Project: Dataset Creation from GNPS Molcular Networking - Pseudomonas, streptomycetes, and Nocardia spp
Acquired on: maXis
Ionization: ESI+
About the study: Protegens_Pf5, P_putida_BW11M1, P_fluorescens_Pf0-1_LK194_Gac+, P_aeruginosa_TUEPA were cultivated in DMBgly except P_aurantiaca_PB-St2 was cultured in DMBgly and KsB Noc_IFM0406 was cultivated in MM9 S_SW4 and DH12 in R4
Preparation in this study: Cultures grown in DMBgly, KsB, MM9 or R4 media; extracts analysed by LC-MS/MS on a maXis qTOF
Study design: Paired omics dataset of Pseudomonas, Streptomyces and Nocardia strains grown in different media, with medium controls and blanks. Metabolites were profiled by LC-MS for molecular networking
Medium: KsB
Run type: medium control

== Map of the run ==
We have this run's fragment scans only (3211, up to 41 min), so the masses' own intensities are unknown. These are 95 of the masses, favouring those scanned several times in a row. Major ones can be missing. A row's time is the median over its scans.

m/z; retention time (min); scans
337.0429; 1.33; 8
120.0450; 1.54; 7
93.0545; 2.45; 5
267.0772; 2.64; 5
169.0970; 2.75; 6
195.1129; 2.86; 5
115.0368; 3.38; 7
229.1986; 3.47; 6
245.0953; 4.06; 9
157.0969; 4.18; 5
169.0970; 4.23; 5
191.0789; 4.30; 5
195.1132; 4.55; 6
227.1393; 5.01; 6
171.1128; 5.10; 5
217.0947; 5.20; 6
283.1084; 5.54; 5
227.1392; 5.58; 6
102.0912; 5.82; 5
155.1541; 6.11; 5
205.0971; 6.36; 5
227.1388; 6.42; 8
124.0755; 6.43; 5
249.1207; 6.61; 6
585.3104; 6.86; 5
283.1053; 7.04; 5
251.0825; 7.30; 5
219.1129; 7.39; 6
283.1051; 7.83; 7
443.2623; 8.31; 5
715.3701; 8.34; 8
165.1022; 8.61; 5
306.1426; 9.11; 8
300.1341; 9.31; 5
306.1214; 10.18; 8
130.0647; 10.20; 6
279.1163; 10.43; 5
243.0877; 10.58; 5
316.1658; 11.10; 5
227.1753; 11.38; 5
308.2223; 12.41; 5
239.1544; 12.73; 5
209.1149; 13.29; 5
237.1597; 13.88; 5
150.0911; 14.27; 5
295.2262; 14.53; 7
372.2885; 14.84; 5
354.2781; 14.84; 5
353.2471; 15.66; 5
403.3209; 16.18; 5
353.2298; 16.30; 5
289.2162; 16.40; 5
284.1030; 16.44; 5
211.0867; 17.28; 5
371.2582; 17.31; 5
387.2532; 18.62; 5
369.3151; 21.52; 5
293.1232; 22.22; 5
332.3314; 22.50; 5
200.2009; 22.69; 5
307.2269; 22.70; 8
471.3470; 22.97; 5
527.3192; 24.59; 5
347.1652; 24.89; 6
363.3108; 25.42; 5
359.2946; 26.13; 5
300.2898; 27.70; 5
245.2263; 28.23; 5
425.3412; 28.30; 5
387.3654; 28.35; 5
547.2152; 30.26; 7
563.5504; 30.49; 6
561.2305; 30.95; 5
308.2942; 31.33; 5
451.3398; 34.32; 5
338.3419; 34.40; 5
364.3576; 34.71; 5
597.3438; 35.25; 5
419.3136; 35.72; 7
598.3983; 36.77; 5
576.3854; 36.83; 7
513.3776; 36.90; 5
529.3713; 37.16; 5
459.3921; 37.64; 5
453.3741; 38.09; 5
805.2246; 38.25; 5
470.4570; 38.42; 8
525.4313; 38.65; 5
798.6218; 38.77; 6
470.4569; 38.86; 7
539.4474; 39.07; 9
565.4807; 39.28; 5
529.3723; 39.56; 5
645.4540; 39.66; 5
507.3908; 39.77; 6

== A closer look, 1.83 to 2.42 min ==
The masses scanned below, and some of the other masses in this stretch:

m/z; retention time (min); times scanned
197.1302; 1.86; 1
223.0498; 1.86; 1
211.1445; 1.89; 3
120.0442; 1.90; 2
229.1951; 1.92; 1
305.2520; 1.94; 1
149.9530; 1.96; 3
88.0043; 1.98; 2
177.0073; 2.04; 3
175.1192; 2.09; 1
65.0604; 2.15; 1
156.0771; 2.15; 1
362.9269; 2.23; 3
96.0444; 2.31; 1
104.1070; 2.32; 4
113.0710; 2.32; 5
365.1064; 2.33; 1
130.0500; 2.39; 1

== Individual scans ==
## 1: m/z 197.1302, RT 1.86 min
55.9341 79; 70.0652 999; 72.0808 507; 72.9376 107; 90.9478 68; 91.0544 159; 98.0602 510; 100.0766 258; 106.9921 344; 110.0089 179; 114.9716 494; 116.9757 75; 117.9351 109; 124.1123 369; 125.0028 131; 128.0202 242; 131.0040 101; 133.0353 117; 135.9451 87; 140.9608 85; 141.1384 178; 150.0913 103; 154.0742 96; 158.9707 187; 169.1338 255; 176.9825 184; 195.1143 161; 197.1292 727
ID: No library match. Formula: undetermined. Small ions: 169.1338 C9H17N2O+, 141.1384 C8H17N2+, 124.1123 C8H14N+, 100.0766 C5H10NO+, 98.0602 C5H8NO+, 91.0544 C7H7+, 72.0808 C4H10N+, 70.0652 C4H8N+. Often a marker: 91.0544 (benzyl or tropylium), 70.0652 (proline immonium); isomers are possible.

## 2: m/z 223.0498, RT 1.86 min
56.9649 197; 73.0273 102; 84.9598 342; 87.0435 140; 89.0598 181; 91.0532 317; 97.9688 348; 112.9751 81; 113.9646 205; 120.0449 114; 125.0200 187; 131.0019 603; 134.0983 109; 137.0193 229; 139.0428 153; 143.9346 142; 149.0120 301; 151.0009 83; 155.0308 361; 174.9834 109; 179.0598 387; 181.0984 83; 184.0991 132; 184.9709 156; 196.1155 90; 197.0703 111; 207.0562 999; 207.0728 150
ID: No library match. Formula: undetermined. Neutral losses: CO2 to 179.0598. Small ions: 89.0598 C4H9O2+. Often a marker: 89.0598 (polyethylene glycol unit); isomers are possible.

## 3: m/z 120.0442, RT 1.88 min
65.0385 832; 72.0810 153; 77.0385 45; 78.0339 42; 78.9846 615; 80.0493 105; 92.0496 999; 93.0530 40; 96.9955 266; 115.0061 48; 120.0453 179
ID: The ion is C7H6NO+. Confidence 1.00.
Peak assignments: 120.0453 C7H6NO+ precursor; 92.0496 C6H6N+; 78.0339 C5H4N+; 77.0385 C6H5+; 65.0385 C5H5+

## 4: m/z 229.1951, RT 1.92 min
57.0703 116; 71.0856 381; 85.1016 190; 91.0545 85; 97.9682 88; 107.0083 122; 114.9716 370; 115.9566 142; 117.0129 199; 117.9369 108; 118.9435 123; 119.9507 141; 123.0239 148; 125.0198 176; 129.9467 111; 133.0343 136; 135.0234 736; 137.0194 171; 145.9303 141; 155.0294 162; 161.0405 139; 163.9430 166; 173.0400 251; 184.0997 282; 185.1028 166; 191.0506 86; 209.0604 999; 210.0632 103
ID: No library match. Formula: undetermined. Small ions: 91.0545 C7H7+, 85.1016 C6H13+, 71.0856 C5H11+, 57.0703 C4H9+.

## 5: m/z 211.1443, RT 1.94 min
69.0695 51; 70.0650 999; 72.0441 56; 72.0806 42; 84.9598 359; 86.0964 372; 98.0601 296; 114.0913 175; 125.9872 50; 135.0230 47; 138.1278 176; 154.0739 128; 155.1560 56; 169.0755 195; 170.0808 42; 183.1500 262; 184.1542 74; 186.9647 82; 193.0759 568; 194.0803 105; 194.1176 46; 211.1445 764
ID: [M+H]+ of C11H18N2O2; probably Cyclo(proline-leucine), CC(C)CC1NC(=O)C2CCCN2C1=O or a near isomer. Confidence 0.81. Class: Carboxylic acids and derivatives.
Peak assignments: 211.1445 C11H19N2O2+ precursor; 194.1176 C11H16NO2+; 183.1500 C10H19N2O+; 154.0739 C7H10N2O2+•; 138.1278 C9H16N+; 114.0913 C6H12NO+; 98.0601 C5H8NO+; 86.0964 C5H12N+; 72.0806 C4H10N+; 72.0441 C3H6NO+; 70.0650 C4H8N+; 69.0695 C5H9+
Possible structures for C11H18N2O2 [M+H]+ (probability): 0.33 Cyclo(proline-leucine), CC(C)CC1NC(=O)C2CCCN2C1=O; 0.67 other

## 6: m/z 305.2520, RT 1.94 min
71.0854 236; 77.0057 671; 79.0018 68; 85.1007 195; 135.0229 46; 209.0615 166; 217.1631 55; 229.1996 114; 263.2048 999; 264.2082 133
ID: Ion formula probably C17H37O2S+. Confidence 0.73.
Peak assignments: 263.2048 C14H31O2S+; 229.1996 C14H29S+; 217.1631 C12H25OS+; 85.1007 C6H13+; 77.0057 C2H5OS+; 71.0854 C5H11+
Possible structures for C17H36O2S [M+H]+ (probability): 0.16 CCCCCCCCCCCCS(=O)CCOC(C)C (in silico); 0.84 other

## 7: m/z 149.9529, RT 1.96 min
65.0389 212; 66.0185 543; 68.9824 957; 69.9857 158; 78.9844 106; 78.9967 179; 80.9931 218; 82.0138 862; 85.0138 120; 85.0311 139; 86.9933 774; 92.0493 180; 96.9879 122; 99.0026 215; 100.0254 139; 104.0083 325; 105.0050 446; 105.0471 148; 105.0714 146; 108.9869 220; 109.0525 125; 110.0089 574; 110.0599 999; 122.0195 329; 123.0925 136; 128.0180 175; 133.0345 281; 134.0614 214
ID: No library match. Formula: undetermined.

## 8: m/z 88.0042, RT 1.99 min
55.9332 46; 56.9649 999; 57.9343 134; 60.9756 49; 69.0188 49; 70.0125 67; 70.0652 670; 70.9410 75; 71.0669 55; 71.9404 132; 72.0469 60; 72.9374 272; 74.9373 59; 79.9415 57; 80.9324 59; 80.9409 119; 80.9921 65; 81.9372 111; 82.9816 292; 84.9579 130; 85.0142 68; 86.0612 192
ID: Likely inorganic or metal-containing ion. Confidence 0.80.

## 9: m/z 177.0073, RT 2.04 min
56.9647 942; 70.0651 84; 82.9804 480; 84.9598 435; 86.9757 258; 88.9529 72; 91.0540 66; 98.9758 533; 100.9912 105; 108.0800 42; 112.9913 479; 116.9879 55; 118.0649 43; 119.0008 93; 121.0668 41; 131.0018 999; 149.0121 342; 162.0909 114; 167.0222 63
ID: Probably not a sample metabolite as such: calcium adduct ion, CaC4H9O5+. Confidence 0.79.

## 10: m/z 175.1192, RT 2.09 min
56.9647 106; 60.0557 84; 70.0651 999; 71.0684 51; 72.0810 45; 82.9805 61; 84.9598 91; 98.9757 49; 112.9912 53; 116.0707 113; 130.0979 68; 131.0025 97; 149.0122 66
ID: Likely Arginine, NC(N)=NCCCC(N)C(=O)O (C6H14N4O2, [M+H]+). Confidence 0.80. Class: Carboxylic acids and derivatives.
Peak assignments: 130.0979 C5H12N3O+; 116.0707 C5H10NO2+ (*CCCC(N)C(=O)O); 72.0810 C4H10N+; 70.0651 C4H8N+
Possible structures for C6H14N4O2 [M+H]+ (probability): 0.80 Arginine, NC(N)=NCCCC(N)C(=O)O; 0.20 other

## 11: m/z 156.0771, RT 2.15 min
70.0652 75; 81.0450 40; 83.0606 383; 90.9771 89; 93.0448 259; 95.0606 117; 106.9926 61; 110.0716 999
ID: [M+H]+ of histidine (C6H9N3O2); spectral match. NC(Cc1cnc[nH]1)C(=O)O Isomers are not excluded.
Peak assignments: 110.0716 C5H8N3+ histidine immonium; 95.0606 C5H7N2+; 93.0448 C5H5N2+; 83.0606 C4H7N2+ (*Cc1cnc[nH]1); 81.0450 C4H5N2+ (*Cc1cnc[nH]1)

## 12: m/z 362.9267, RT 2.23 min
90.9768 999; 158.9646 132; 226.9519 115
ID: Likely salt cluster ion. Confidence 0.80.

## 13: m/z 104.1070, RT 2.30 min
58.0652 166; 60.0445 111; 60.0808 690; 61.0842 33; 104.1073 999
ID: C5H14NO, seen as [M]+; assigned to Choline, C[N+](C)(C)CCO. Confidence 0.93. Class: Organonitrogen compounds.
Peak assignments: 104.1073 C5H14NO+ precursor; 60.0808 C3H10N+ protonated trimethylamine; 60.0445 C2H6NO+; 58.0652 C3H8N+ dimethyliminium
Possible structures for C5H14NO [M]+ (probability): 0.93 Choline, C[N+](C)(C)CCO; 0.07 other

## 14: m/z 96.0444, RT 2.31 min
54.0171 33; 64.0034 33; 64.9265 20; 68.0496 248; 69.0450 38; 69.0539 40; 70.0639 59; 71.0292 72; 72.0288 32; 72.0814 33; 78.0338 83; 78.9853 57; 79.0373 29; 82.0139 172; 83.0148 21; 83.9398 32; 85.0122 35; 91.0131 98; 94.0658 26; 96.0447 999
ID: C5H6NO+; most likely C5H5NO as [M+H]+. No structure assigned.

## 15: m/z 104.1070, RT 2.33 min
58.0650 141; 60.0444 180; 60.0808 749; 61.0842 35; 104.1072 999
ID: C5H14NO, seen as [M]+; assigned to Choline, C[N+](C)(C)CCO. Confidence 0.94.
Peak assignments: 104.1072 C5H14NO+ precursor; 60.0808 C3H10N+ protonated trimethylamine; 60.0444 C2H6NO+; 58.0650 C3H8N+ dimethyliminium
Possible structures for C5H14NO [M]+ (probability): 0.94 Choline, C[N+](C)(C)CCO; 0.06 other

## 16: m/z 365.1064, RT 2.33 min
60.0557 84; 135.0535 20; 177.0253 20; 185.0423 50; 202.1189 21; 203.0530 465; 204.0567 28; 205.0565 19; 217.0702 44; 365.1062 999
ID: Ion formula probably C12H22NaO11+. Confidence 0.84.
Peak assignments: 365.1062 C12H22NaO11+ precursor; 217.0702 C9H13O6+; 203.0530 C6H12NaO6+; 185.0423 C6H10NaO5+

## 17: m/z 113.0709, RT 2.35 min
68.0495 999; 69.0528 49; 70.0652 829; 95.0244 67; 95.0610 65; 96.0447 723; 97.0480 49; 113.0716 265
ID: Appears at about the same time as scan 14, and the two masses fit one molecule, C5H5NO, as [M+H]+ there and [M+NH4]+ here. So this ion is probably C5H9N2O+.
Peak assignments: 113.0716 C5H9N2O+ precursor; 96.0447 C5H6NO+; 95.0610 C5H7N2+; 70.0652 C4H8N+; 68.0495 C4H6N+

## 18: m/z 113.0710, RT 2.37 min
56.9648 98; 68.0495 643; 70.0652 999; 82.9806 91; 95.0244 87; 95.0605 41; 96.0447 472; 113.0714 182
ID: Appears at about the same time as scan 14, and the two masses fit one molecule, C5H5NO, as [M+H]+ there and [M+NH4]+ here. The ion is then C5H9N2O+.
Peak assignments: 96.0447 C5H6NO+; 95.0605 C5H7N2+; 70.0652 C4H8N+; 68.0495 C4H6N+

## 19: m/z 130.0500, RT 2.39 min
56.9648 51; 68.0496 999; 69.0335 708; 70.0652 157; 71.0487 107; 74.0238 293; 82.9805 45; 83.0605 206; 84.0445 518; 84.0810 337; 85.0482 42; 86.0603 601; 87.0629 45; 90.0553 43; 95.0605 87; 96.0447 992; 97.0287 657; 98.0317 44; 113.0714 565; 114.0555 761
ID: The ion is C5H8NO3+.

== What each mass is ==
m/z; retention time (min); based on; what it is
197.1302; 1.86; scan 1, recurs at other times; unassigned (perhaps background, or a peak's tail)
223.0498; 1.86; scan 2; unassigned
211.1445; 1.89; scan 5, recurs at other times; likely Cyclo(proline-leucine) or an isomer, C11H18N2O2 [M+H]+ (perhaps background, or a peak's tail)
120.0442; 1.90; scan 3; C7H6NO+
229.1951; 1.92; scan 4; unassigned
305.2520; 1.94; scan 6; tentatively C17H37O2S+
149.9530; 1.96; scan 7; unassigned
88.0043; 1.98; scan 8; probably an inorganic or metal-containing ion
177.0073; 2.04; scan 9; probably a calcium adduct ion
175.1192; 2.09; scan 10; likely Arginine, C6H14N4O2 [M+H]+
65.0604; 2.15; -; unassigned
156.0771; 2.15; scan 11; putatively histidine, C6H9N3O2 [M+H]+
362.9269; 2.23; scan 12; probably a salt cluster ion
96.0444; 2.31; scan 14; probably C5H5NO [M+H]+
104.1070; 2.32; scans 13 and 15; Choline, C5H14NO [M]+
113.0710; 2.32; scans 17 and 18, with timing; probably [M+NH4]+ of the molecule that gives 96.0444 (C5H5NO)
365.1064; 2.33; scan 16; tentatively C12H22NaO11+
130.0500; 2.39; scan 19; probably C5H8NO3+

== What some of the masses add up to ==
- At 2.31 min, 2 masses probably come from one molecule, C5H5NO: 96.0444 [M+H]+ and 113.0710 [M+NH4]+.